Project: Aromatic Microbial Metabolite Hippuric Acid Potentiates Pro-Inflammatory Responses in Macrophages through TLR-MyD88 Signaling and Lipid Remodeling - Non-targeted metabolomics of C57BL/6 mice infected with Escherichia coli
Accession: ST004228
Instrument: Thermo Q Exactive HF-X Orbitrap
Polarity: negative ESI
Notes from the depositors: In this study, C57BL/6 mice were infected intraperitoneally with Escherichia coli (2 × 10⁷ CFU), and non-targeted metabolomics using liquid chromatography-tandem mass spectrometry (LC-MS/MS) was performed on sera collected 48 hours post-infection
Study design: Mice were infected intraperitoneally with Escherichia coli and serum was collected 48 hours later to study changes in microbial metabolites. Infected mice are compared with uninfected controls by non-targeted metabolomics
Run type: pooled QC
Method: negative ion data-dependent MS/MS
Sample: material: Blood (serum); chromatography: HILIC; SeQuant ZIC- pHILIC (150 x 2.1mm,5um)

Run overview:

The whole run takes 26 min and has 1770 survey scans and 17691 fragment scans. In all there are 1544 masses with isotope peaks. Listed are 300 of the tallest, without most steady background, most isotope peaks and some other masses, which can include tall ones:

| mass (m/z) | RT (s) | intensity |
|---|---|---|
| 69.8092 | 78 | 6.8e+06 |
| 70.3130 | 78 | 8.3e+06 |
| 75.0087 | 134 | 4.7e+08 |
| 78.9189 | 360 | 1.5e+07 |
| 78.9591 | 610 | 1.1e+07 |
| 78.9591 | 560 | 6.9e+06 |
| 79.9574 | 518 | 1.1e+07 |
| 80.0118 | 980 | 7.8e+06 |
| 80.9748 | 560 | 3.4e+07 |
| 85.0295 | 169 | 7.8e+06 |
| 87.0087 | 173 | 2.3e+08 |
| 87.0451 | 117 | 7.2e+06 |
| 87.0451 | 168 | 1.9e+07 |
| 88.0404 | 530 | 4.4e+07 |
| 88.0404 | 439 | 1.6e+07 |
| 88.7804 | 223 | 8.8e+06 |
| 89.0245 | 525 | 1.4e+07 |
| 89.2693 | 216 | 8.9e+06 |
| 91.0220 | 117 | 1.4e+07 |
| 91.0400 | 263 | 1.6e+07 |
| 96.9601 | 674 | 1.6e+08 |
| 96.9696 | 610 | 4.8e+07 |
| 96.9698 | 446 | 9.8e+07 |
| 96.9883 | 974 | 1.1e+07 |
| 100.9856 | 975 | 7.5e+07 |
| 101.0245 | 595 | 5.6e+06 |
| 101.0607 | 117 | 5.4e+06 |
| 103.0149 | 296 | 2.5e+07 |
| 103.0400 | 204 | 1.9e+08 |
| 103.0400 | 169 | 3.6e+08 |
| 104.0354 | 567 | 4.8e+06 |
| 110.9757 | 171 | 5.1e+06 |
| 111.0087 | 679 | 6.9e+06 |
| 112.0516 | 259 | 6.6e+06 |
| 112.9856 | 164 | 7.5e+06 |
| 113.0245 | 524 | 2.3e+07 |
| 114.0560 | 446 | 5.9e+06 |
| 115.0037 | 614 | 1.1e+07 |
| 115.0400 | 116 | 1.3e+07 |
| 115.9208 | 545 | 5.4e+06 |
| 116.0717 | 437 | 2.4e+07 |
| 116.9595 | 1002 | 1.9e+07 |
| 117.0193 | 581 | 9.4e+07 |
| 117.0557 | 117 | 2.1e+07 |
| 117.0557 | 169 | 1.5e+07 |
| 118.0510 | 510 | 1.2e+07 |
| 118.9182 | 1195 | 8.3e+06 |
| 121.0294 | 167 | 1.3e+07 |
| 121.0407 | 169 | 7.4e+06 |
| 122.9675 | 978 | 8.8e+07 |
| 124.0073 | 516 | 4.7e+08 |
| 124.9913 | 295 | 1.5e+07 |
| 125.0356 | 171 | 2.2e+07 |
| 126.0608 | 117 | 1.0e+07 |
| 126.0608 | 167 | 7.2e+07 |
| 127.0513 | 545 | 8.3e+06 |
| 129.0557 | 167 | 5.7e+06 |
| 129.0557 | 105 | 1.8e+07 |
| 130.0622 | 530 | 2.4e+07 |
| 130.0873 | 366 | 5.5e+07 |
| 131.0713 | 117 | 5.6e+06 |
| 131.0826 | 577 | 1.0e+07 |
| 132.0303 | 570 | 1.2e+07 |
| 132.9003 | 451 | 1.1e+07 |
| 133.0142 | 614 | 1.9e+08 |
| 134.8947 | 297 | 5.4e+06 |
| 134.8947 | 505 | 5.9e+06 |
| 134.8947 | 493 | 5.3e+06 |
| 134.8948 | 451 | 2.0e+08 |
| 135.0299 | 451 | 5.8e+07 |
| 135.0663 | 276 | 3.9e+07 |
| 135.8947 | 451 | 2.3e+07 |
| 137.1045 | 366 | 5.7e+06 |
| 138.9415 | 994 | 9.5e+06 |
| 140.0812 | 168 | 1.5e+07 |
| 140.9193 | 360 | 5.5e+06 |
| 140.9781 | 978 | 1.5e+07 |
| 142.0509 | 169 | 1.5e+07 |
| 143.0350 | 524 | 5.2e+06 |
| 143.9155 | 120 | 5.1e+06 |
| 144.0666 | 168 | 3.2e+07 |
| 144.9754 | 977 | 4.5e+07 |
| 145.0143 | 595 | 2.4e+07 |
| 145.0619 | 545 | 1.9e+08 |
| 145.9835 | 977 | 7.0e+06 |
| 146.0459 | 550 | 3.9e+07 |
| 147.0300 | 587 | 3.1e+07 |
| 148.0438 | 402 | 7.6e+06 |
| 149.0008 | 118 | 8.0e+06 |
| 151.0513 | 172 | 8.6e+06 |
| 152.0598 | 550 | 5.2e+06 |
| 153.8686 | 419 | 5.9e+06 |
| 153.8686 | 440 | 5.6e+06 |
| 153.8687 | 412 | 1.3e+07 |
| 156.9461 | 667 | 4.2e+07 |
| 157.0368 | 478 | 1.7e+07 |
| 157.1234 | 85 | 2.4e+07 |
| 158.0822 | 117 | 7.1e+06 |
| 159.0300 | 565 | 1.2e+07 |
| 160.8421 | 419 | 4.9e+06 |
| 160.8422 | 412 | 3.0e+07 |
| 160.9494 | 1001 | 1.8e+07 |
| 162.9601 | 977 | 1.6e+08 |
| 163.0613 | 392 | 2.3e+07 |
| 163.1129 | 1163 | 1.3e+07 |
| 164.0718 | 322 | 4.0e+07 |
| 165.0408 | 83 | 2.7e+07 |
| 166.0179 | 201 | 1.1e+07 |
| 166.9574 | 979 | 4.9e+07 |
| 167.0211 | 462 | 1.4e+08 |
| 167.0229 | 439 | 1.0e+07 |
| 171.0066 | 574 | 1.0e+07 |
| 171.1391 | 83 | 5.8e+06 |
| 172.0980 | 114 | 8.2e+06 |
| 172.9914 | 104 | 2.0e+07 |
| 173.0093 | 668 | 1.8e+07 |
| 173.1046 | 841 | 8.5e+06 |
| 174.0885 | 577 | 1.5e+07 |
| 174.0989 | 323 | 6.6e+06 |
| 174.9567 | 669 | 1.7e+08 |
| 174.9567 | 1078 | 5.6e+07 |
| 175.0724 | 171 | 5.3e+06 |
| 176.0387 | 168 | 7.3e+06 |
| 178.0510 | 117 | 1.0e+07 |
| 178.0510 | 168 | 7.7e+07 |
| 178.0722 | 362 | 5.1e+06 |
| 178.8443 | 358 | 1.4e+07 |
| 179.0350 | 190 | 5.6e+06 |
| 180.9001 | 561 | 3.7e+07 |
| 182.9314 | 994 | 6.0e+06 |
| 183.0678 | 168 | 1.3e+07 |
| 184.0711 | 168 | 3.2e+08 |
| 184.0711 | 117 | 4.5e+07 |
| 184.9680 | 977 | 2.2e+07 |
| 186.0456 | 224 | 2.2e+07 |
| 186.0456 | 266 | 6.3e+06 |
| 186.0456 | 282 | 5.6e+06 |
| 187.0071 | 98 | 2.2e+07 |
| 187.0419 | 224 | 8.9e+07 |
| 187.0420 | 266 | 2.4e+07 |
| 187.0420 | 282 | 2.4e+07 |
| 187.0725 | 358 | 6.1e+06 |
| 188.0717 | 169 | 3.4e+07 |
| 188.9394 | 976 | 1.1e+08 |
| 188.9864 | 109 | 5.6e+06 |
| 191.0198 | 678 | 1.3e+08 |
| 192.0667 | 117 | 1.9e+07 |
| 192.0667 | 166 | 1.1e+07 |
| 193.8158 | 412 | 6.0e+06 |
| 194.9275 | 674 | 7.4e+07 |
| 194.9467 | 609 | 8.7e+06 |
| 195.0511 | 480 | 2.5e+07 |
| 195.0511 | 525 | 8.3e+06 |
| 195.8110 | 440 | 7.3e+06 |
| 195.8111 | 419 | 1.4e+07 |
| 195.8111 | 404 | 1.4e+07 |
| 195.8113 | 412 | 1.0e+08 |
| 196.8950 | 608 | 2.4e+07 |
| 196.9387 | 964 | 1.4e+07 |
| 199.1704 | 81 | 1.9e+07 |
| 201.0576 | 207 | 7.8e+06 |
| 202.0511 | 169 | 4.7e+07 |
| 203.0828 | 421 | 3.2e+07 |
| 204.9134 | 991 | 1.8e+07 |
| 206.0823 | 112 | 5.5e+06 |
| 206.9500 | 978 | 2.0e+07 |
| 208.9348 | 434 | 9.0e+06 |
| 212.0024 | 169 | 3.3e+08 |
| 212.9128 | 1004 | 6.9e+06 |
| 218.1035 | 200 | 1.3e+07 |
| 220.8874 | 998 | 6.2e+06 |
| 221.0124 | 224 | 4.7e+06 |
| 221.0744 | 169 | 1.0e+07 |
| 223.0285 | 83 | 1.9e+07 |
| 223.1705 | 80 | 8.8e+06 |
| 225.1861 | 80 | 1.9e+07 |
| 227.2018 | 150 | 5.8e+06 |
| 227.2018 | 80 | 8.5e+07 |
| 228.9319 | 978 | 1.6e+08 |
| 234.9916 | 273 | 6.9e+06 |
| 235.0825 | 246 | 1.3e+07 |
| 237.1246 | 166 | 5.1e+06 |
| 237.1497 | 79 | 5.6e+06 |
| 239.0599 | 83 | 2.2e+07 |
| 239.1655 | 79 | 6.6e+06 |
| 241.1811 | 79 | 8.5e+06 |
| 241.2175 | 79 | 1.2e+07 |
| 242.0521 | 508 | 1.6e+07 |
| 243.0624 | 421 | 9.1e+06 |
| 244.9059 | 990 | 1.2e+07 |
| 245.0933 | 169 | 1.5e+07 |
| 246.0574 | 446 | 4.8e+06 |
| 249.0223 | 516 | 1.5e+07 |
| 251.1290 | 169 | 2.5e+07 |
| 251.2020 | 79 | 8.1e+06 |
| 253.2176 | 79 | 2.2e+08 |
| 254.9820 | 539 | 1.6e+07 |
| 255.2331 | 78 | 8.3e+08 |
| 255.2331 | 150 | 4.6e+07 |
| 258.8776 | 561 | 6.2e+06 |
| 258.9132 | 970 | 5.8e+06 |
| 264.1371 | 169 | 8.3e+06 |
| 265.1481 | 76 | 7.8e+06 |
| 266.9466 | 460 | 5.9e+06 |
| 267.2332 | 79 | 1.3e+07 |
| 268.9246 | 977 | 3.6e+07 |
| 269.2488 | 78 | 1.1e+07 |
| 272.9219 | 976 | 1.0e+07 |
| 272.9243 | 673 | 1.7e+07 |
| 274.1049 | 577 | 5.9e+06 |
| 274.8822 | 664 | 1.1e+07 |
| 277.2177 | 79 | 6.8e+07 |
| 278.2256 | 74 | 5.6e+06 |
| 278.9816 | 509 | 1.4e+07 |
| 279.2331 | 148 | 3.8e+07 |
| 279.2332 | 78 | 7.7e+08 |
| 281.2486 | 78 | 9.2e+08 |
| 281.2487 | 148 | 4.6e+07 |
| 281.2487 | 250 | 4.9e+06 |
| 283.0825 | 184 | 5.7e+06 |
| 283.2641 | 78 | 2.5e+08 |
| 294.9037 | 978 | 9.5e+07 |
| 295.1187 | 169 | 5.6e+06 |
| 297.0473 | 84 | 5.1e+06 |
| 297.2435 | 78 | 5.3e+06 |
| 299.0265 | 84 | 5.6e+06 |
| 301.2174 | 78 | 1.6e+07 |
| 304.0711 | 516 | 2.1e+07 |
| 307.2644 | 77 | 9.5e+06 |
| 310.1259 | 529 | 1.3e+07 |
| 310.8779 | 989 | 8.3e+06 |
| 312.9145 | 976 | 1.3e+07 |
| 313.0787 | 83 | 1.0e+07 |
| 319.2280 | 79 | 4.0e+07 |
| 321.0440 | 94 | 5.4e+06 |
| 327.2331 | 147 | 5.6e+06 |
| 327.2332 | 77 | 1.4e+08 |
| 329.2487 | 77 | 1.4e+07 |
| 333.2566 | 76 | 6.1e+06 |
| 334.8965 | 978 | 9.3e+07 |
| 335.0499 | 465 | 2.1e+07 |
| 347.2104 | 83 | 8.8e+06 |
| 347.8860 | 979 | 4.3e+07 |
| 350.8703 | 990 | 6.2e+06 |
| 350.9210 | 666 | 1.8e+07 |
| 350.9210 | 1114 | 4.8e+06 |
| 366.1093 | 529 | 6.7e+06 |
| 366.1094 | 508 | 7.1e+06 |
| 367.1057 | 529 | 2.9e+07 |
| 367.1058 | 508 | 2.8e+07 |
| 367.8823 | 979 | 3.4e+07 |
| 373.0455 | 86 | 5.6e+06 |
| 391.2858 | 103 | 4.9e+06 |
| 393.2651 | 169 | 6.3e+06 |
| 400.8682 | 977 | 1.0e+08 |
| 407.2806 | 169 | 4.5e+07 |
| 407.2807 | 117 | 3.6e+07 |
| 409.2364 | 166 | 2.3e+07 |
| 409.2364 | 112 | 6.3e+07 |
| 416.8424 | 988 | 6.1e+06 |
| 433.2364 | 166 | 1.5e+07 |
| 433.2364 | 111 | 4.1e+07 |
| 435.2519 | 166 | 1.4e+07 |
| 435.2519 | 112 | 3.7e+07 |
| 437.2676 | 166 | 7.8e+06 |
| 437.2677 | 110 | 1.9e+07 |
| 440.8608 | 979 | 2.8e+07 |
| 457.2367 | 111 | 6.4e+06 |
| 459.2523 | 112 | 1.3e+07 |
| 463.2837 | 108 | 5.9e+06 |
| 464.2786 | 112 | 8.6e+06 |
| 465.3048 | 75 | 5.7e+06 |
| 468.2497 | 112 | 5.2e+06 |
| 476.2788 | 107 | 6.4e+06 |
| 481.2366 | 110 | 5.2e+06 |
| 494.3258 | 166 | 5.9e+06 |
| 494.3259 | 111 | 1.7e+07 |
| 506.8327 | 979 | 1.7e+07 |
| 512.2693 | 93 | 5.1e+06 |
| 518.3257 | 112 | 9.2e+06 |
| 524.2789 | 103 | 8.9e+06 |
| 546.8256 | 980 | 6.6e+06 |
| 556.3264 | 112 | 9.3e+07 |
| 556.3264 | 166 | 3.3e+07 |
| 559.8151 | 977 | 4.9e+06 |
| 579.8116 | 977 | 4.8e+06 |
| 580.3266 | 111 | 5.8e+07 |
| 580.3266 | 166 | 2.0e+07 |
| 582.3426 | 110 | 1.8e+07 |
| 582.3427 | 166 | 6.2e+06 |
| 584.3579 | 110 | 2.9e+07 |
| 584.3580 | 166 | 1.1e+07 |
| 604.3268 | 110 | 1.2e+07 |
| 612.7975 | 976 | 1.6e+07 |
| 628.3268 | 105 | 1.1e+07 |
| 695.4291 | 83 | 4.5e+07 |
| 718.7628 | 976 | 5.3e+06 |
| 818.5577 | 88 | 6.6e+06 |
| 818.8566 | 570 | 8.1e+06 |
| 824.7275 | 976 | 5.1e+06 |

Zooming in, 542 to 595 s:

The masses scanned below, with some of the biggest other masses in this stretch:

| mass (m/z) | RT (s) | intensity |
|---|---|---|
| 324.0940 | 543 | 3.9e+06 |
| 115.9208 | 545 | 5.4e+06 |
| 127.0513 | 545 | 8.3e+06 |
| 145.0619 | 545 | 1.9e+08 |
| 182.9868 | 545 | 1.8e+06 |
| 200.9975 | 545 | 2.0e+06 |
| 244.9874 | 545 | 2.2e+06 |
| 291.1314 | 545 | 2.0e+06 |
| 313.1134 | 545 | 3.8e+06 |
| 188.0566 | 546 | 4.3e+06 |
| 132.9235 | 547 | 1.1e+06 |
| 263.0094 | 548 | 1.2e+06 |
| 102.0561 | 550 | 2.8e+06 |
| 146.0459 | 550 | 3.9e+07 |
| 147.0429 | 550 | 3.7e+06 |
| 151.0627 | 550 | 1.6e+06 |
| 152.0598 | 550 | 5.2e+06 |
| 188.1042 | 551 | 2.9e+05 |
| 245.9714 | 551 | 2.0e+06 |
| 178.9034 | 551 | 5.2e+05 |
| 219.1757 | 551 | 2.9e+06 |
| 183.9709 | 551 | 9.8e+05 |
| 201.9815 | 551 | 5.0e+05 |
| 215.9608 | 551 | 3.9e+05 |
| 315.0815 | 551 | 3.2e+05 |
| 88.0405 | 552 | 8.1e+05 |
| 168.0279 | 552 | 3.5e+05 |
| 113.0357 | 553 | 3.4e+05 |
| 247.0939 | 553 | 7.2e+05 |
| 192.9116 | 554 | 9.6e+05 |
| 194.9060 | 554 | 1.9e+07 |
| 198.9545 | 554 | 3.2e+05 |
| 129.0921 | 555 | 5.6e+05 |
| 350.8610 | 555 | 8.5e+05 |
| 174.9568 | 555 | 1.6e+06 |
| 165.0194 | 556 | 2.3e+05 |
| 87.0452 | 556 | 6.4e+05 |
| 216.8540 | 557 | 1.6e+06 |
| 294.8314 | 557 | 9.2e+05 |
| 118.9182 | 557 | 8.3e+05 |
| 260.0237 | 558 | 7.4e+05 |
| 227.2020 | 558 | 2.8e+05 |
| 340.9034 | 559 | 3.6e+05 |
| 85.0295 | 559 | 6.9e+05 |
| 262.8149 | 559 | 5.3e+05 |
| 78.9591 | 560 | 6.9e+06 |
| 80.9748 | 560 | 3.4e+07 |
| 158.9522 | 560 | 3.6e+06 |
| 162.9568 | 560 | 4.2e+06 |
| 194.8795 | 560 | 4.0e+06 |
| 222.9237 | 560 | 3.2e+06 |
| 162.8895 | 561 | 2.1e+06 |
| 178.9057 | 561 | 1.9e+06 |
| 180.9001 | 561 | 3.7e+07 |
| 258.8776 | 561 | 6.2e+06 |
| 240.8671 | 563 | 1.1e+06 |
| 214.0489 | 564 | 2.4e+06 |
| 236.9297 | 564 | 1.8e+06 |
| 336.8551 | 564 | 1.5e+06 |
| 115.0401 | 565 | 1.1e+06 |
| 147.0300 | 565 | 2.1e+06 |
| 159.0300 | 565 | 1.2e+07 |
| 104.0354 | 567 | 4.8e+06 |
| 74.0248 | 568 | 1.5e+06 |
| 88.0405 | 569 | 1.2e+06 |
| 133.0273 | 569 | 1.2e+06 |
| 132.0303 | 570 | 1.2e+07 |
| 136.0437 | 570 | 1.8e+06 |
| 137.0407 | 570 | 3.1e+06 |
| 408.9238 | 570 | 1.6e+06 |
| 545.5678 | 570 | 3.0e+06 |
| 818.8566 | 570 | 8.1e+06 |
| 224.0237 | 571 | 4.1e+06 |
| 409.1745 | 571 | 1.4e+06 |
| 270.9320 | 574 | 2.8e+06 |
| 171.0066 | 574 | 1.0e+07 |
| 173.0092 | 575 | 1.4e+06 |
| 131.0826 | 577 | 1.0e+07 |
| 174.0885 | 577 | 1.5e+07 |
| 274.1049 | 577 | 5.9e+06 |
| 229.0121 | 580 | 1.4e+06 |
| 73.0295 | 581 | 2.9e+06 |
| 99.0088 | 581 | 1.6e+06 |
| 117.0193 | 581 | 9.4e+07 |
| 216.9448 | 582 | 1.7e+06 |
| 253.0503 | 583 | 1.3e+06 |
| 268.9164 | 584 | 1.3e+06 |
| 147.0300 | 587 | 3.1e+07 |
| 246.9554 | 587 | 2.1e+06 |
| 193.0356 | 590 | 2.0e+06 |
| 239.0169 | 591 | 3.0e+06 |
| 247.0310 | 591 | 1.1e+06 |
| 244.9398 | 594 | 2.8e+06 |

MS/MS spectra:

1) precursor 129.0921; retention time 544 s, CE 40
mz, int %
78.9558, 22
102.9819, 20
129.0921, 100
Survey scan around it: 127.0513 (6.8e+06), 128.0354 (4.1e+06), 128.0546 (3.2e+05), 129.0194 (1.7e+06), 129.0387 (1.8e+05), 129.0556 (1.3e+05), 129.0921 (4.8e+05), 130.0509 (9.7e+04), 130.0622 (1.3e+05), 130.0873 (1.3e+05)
Ion formula C7H13O2-; adduct and structure open. A better scan would help confirm this. The spectrum may be mixed.

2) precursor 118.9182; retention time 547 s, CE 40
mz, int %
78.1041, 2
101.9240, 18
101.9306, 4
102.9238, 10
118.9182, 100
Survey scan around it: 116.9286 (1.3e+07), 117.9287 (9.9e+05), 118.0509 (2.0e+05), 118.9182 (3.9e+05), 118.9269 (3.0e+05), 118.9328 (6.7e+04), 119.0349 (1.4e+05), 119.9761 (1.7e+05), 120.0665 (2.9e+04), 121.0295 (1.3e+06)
Reads as inorganic or metal-containing ion. Confidence 0.80. The spectrum may be mixed.

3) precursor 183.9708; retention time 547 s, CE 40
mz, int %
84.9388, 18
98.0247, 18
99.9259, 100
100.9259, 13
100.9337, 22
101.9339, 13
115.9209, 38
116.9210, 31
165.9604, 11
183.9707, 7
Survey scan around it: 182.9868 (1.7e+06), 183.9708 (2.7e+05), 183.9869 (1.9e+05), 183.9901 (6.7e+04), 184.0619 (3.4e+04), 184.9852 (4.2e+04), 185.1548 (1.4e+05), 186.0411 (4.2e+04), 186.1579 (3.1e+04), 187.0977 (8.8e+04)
Reads as inorganic or metal-containing ion. Confidence 0.80. The spectrum may be mixed.

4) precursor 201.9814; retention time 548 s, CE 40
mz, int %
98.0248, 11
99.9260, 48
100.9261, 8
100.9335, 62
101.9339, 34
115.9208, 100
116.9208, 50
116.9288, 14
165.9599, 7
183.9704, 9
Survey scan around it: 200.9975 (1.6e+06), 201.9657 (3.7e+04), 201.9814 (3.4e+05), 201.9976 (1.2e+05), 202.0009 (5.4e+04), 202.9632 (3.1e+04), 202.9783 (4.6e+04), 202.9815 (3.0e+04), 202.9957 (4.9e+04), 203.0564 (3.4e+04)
Reads as inorganic or metal-containing ion. Confidence 0.80.

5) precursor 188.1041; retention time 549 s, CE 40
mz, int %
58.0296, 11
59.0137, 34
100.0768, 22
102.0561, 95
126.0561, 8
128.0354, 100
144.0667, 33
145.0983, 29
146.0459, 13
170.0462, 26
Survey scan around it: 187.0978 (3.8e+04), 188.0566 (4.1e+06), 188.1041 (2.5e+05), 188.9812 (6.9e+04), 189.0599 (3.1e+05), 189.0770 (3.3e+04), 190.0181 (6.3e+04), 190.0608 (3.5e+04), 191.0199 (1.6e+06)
Ion C7H14N3O3-, likely [M-H]- of C7H15N3O3; structure open. Confidence 0.98.
Peak formulas, by exact mass:
145.0983 = C6H13N2O2-
144.0667 = C6H10NO3-
128.0354 = C5H6NO3-
126.0561 = C6H8NO2-
102.0561 = C4H8NO2-
100.0768 = C5H10NO-
59.0137 = C2H3O2-
58.0296 = C2H4NO-

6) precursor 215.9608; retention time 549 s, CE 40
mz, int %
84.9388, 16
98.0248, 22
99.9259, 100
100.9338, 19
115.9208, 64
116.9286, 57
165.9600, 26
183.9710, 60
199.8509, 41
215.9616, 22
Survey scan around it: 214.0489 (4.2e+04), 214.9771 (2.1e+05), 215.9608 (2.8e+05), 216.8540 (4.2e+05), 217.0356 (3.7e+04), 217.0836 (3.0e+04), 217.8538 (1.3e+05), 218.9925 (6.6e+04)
Reads as inorganic or metal-containing ion. Confidence 0.80.

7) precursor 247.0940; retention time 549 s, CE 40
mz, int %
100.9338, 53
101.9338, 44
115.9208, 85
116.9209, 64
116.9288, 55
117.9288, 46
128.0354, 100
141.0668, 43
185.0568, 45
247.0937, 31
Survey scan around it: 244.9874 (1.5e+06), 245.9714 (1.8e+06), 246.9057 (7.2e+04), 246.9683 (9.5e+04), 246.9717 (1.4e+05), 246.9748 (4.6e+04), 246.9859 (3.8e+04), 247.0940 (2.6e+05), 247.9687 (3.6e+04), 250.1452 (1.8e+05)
[M-H]- of C9H16N2O6; a weak lead is gamma-glutamylthreonine, CC(O)C(NC(=O)CCC(N)C(=O)O)C(=O)O or something close to it. Some main peaks are unassigned, so the spectrum may be mixed. The spectrum may be mixed.

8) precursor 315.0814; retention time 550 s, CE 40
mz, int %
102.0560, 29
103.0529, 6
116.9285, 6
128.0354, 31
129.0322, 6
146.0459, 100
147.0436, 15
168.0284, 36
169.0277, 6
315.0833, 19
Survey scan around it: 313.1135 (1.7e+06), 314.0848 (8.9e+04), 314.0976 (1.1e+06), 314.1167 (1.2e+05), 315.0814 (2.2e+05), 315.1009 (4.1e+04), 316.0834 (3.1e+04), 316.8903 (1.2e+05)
Elutes with scan 7, and together they fit one molecule, C9H16N2O6, as [M-H]- there and [M-H+HCOONa]- here. The ion is then C10H16N2NaO8-.
Peak formulas, by exact mass:
315.0833 = C10H16N2NaO8- precursor
168.0284 = C5H7NNaO4-
147.0436 = C7H8NaO2-
146.0459 = C5H8NO4-
129.0322 = C7H6NaO-
128.0354 = C5H6NO3-
102.0560 = C4H8NO2-

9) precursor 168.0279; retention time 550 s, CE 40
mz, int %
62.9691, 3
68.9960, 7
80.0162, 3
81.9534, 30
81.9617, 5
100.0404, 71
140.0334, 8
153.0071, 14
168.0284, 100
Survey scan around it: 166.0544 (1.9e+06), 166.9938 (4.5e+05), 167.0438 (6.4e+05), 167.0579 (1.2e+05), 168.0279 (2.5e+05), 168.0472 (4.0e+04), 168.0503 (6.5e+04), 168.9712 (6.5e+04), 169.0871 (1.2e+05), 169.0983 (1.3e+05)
Ion formula C5H7NNaO4-; adduct and structure open. Another ion of the same compound would help confirm this. Confidence 0.98.
Peak formulas, by exact mass:
168.0284 = C5H7NNaO4- precursor
140.0334 = C4H7NNaO3-
100.0404 = C4H6NO2-
68.9960 = CH2NaO2-

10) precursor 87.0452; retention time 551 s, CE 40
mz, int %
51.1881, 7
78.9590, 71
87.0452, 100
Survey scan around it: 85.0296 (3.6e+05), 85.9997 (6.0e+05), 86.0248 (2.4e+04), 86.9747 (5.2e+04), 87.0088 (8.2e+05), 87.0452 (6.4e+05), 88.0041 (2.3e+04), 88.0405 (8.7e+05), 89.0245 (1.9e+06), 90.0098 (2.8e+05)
Ion formula probably C4H7O2-. A better scan would help confirm this. The spectrum may be mixed.

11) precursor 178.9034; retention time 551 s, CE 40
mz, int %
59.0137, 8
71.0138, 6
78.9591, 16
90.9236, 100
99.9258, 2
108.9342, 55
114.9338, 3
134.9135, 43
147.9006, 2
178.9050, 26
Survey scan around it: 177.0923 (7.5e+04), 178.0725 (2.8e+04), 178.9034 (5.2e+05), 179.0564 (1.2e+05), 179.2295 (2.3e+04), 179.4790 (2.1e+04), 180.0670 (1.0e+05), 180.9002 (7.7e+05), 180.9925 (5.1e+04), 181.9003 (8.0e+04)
Reads as inorganic or metal-containing ion. Confidence 0.80.

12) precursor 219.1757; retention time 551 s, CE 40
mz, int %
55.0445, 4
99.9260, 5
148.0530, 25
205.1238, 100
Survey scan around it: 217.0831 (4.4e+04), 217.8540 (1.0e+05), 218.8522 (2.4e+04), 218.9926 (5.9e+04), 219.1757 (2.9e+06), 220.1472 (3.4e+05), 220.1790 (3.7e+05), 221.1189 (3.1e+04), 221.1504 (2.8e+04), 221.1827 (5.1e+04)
Ion formula probably C15H23O-. Some main peaks are unassigned, so the spectrum may be mixed.

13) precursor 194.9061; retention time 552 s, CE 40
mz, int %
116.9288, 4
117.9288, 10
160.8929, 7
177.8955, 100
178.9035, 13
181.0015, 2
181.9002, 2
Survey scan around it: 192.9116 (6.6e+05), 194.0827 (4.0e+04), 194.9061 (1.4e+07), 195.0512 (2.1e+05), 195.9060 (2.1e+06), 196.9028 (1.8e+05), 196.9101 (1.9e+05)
Reads as inorganic or metal-containing ion. Confidence 0.80.

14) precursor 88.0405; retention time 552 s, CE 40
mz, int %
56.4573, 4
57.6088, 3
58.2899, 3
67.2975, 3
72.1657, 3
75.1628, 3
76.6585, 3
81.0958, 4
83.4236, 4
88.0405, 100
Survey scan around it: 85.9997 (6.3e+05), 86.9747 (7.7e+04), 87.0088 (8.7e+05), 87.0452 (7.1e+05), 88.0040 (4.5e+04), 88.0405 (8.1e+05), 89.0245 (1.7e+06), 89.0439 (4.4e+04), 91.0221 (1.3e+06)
Ion formula probably C3H6NO2-. May be an in-source fragment.

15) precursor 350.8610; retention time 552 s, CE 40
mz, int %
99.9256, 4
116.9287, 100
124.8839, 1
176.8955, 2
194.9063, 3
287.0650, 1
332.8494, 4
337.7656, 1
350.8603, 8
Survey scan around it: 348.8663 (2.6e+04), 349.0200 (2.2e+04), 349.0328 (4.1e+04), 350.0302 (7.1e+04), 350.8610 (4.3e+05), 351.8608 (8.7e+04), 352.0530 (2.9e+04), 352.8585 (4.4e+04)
Reads as inorganic or metal-containing ion. Confidence 0.80.

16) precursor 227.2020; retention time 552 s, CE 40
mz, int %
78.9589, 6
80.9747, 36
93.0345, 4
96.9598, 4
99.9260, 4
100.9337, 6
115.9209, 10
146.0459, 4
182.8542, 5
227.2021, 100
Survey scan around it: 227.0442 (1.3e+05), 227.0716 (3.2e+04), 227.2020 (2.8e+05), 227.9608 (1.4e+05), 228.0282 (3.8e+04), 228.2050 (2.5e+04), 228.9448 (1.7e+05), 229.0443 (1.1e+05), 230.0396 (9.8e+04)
Ion formula probably C14H27O2-. A better scan would help confirm this.

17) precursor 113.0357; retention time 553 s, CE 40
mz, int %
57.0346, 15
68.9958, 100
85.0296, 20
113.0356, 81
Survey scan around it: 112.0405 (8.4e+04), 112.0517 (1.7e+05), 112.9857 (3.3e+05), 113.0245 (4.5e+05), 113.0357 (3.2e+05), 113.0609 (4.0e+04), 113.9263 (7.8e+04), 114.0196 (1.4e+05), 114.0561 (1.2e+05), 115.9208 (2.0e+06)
Ion C4H5N2O2-, likely [M-H]- of C4H6N2O2; structure open. The spectrum may be mixed.

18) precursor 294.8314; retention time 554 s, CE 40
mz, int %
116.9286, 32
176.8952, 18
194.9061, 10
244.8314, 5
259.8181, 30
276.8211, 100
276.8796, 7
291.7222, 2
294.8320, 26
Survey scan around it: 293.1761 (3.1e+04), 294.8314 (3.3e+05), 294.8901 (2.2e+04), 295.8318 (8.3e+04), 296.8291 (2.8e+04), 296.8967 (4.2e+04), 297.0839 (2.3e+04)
Reads as inorganic or metal-containing ion. Confidence 0.80.

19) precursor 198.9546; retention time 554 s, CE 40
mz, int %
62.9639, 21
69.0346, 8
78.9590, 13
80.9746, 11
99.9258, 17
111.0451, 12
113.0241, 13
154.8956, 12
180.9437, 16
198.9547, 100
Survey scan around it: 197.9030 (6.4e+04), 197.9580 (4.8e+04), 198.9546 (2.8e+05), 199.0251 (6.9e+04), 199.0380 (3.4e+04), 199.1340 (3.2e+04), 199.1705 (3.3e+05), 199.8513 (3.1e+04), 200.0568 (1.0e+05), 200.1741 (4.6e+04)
Precursor loses H2O to 180.9437. Formula: undetermined. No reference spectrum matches. The spectrum may be mixed.

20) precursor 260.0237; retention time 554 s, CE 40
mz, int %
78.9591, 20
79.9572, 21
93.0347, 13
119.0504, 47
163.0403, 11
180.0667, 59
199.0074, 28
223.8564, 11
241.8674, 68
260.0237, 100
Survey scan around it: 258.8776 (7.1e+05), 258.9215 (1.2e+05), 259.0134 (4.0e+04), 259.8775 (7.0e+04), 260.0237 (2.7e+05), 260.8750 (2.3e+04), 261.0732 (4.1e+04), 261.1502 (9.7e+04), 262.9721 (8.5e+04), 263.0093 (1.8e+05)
Ion formula C9H10NO6S-; adduct and structure open. Confidence 1.00.
Peak formulas, by exact mass:
260.0237 = C9H10NO6S- precursor
199.0074 = C8H7O4S-
180.0667 = C9H10NO3-
163.0403 = C9H7O3-
119.0504 = C8H7O-
93.0347 = C6H5O-

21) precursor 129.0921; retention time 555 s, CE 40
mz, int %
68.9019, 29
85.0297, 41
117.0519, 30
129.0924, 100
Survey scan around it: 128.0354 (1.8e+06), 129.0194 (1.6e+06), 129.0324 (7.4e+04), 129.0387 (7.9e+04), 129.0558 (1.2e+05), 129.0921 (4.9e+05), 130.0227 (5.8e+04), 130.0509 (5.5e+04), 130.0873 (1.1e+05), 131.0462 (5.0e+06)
Ion C7H13O2-, likely [M-H]- of C7H14O2; structure open. The spectrum may be mixed.

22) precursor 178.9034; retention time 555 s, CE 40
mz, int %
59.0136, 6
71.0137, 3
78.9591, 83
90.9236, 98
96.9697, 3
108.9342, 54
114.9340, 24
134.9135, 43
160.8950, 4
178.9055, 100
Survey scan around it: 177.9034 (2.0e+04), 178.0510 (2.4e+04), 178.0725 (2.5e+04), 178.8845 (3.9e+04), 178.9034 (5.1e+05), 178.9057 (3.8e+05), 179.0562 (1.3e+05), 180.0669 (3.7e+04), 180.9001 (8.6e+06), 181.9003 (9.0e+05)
Reads as inorganic or metal-containing ion. Confidence 0.80. The spectrum may be mixed.

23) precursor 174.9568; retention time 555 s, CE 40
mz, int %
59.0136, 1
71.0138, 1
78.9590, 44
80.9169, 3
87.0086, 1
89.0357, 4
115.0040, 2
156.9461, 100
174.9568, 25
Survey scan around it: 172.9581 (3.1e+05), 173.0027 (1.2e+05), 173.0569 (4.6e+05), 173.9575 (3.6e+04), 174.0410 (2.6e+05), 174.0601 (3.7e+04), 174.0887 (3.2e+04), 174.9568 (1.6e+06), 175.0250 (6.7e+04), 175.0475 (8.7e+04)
Likely Medronic acid, O=P(O)(O)CP(=O)(O)O (CH6O6P2, [M-H]-). Confidence 0.79.
Peak formulas, by exact mass:
174.9568 = CH5O6P2- precursor
156.9461 = CH3O5P2-
78.9590 = O3P- metaphosphate
Structure candidates for CH6O6P2 [M-H]-, most likely first:
0.79 Medronic acid, O=P(O)(O)CP(=O)(O)O
0.05 [hydroxy(hydroxymethyl)phosphoryl]phosphonic acid, O=P(O)(O)P(=O)(O)CO
0.16 none of these

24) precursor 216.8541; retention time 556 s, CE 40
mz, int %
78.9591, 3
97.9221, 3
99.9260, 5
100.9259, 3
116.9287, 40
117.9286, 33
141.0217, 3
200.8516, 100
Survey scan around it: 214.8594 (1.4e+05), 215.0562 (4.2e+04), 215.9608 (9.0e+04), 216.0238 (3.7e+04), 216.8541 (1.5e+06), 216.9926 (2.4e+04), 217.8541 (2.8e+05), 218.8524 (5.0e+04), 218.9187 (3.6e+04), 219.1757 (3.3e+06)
Reads as inorganic or metal-containing ion. Confidence 0.80.

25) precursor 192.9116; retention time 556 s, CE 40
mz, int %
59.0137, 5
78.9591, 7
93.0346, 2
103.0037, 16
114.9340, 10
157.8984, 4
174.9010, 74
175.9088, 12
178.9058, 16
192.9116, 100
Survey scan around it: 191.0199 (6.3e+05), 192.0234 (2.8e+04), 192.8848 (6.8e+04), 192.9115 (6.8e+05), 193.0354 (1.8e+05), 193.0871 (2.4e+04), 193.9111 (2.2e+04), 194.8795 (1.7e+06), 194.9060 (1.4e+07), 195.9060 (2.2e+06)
Reads as inorganic or metal-containing ion. Confidence 0.80.

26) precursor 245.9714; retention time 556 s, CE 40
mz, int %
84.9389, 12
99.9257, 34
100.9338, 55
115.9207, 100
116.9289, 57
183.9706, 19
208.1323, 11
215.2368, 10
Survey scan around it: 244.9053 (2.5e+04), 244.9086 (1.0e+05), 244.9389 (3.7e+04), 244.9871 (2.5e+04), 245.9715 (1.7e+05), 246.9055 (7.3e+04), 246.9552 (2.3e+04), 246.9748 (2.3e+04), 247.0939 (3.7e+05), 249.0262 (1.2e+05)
Reads as inorganic or metal-containing ion. Confidence 0.80.

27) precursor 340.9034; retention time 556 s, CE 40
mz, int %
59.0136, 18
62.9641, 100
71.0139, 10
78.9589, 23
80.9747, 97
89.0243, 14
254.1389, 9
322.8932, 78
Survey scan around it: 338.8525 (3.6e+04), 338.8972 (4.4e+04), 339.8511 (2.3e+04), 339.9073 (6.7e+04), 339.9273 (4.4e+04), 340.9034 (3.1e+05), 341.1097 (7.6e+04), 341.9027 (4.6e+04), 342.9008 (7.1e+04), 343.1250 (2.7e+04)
Reads as inorganic or metal-containing ion. Confidence 0.80.

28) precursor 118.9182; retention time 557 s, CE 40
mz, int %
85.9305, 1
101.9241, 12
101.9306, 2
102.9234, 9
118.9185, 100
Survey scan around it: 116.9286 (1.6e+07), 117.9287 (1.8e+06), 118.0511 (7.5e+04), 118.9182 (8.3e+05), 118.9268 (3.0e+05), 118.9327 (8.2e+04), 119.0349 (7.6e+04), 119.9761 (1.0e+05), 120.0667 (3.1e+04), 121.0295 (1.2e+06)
Reads as inorganic or metal-containing ion. Confidence 0.80.

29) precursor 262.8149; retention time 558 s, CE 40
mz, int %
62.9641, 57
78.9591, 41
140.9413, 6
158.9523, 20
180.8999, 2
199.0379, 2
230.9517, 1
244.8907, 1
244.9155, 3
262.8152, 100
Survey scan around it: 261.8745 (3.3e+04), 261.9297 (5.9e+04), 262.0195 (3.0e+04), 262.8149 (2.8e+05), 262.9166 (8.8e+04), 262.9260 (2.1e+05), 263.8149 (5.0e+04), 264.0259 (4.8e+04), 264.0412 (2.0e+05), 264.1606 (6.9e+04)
Reads as inorganic or metal-containing ion. Confidence 0.80. The spectrum may be mixed.

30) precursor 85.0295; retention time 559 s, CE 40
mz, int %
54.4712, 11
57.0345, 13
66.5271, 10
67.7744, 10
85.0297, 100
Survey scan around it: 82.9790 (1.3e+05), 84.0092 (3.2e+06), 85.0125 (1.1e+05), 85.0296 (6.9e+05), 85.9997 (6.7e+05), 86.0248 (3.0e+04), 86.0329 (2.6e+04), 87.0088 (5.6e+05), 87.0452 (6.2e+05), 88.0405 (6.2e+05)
Ion formula probably C4H5O2-. A better scan would help confirm this.

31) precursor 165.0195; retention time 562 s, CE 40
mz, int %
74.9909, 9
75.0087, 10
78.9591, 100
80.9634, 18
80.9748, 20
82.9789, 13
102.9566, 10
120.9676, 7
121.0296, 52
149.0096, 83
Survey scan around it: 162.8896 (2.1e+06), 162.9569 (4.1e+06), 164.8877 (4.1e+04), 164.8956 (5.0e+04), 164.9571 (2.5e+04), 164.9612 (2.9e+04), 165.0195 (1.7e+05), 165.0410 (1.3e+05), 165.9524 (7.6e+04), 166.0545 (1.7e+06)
Ion C8H5O4-, likely [M-H]- of C8H6O4; structure open. Some main peaks are unassigned, so the spectrum may be mixed. The spectrum may be mixed.

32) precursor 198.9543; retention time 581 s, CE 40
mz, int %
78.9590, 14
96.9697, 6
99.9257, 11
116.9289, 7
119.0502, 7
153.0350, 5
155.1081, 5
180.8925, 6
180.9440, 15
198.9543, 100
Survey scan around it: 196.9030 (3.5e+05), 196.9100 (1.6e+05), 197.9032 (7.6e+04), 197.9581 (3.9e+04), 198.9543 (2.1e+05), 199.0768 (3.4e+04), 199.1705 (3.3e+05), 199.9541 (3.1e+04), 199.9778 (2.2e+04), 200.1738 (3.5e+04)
Reads as inorganic or metal-containing ion. Confidence 0.65. The spectrum may be mixed.

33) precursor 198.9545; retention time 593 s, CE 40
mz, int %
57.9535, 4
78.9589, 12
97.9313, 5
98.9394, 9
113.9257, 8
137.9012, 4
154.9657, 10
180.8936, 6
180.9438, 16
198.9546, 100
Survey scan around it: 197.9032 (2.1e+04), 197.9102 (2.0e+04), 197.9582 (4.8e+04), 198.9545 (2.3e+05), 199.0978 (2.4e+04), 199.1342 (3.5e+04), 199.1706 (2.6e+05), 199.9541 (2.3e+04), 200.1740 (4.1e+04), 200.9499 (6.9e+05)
Reads as inorganic or metal-containing ion. Confidence 0.65. The spectrum may be mixed.

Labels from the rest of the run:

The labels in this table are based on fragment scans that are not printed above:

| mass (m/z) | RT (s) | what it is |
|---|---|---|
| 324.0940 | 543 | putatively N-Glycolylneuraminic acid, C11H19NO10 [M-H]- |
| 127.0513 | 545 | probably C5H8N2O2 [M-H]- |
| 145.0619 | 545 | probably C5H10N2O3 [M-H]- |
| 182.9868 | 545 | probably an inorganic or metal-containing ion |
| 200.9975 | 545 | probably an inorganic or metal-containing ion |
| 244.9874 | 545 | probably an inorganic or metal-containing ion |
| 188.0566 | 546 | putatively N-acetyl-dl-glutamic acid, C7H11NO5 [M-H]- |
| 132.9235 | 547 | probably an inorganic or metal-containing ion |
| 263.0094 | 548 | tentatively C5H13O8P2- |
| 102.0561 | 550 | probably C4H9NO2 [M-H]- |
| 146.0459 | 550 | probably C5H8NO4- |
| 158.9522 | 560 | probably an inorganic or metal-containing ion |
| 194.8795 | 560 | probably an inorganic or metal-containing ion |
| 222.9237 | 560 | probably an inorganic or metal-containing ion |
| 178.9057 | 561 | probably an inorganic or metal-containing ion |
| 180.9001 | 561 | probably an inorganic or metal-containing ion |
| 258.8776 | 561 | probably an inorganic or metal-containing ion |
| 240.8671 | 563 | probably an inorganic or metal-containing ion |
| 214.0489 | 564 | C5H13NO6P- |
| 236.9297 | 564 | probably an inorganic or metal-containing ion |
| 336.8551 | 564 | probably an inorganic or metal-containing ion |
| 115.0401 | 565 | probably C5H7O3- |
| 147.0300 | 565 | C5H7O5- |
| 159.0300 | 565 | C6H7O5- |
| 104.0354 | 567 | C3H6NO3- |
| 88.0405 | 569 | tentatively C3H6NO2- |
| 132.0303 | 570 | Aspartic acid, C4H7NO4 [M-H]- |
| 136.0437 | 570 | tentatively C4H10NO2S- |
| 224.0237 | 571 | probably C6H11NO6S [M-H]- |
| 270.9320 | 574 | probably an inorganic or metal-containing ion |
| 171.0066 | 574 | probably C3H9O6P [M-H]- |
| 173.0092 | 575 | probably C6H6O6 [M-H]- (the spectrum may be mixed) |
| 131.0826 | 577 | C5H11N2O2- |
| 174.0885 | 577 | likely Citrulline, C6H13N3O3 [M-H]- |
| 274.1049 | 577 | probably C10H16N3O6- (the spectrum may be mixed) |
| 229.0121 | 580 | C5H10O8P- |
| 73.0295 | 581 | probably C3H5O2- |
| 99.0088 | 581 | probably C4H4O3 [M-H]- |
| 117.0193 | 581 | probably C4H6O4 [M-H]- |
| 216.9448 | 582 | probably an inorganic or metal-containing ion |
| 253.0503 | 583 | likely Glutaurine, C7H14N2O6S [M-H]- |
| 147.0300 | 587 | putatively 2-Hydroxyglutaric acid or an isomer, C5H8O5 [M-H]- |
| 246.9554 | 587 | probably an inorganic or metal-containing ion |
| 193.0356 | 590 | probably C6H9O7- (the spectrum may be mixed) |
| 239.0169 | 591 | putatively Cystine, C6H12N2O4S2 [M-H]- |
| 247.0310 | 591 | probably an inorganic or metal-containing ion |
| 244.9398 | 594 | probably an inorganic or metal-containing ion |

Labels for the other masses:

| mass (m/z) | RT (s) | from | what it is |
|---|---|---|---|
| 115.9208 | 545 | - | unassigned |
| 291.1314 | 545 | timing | probably [2M-H]- of the molecule that gives 145.0619 (C5H10N2O3) |
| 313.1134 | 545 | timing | probably [2M+Na-2H]- of the molecule that gives 145.0619 (C5H10N2O3) |
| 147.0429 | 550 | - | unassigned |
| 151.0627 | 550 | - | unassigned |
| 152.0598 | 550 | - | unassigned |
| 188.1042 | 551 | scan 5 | probably C7H15N3O3 [M-H]- |
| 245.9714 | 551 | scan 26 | probably an inorganic or metal-containing ion |
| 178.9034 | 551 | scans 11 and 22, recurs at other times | probably an inorganic or metal-containing ion (perhaps background, or a peak's tail) |
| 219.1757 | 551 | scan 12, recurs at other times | tentatively C15H23O- (the spectrum may be mixed) (perhaps background, or a peak's tail) |
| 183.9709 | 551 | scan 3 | probably an inorganic or metal-containing ion |
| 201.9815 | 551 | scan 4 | probably an inorganic or metal-containing ion |
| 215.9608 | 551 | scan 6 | probably an inorganic or metal-containing ion |
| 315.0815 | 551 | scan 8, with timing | probably [M-H+HCOONa]- of the molecule that gives 247.0939 (tentatively gamma-glutamylthreonine or an isomer) |
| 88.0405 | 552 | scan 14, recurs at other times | tentatively C3H6NO2- (perhaps background, or a peak's tail) |
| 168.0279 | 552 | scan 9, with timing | probably [M+Na-2H]- of the molecule that gives 146.0459 (C5H9NO4) |
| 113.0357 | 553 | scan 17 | probably C4H6N2O2 [M-H]- (the spectrum may be mixed) |
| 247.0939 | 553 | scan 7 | tentatively gamma-glutamylthreonine or an isomer, C9H16N2O6 [M-H]- (the spectrum may be mixed) |
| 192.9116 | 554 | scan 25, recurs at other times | probably an inorganic or metal-containing ion (perhaps background, or a peak's tail) |
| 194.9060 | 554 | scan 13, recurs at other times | probably an inorganic or metal-containing ion (perhaps background, or a peak's tail) |
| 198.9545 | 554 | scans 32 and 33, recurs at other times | probably an inorganic or metal-containing ion (perhaps background, or a peak's tail) |
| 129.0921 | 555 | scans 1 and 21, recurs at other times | probably C7H14O2 [M-H]- (the spectrum may be mixed) (perhaps background, or a peak's tail) |
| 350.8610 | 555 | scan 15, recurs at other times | probably an inorganic or metal-containing ion (perhaps background, or a peak's tail) |
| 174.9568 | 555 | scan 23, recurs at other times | likely Medronic acid, CH6O6P2 [M-H]- (perhaps background, or a peak's tail) |
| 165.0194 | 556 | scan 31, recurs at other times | probably C8H6O4 [M-H]- (the spectrum may be mixed) (perhaps background, or a peak's tail) |
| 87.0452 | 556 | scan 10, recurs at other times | tentatively C4H7O2- (the spectrum may be mixed) (perhaps background, or a peak's tail) |
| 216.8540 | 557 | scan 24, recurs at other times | probably an inorganic or metal-containing ion (perhaps background, or a peak's tail) |
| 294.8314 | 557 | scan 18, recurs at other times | probably an inorganic or metal-containing ion (perhaps background, or a peak's tail) |
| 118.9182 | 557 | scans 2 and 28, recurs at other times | probably an inorganic or metal-containing ion (perhaps background, or a peak's tail) |
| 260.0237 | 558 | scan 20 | C9H10NO6S- |
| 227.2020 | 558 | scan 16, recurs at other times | tentatively C14H27O2- (perhaps background, or a peak's tail) |
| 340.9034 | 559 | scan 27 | probably an inorganic or metal-containing ion |
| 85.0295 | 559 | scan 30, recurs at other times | tentatively C4H5O2- (perhaps background, or a peak's tail) |
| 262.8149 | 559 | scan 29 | probably an inorganic or metal-containing ion |
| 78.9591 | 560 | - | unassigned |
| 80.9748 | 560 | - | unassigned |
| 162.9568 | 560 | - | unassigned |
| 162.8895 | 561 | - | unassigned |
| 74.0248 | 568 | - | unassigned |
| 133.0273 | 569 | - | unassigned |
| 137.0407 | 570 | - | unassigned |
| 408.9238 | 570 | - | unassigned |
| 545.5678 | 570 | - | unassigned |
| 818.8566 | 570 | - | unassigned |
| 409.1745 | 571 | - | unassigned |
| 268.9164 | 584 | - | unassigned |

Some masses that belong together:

- At 545 s, 3 masses probably come from one molecule, C5H10N2O3: 145.0619 [M-H]-, 291.1314 [2M-H]- and 313.1134 [2M+Na-2H]-.
- At 550 s, 2 masses probably come from one molecule, C5H9NO4: 146.0459 [M-H]- and 168.0279 [M+Na-2H]-.
- At 553 s, 2 masses probably come from one molecule, tentatively gamma-glutamylthreonine or an isomer (C9H16N2O6): 247.0939 [M-H]- and 315.0815 [M-H+HCOONa]-.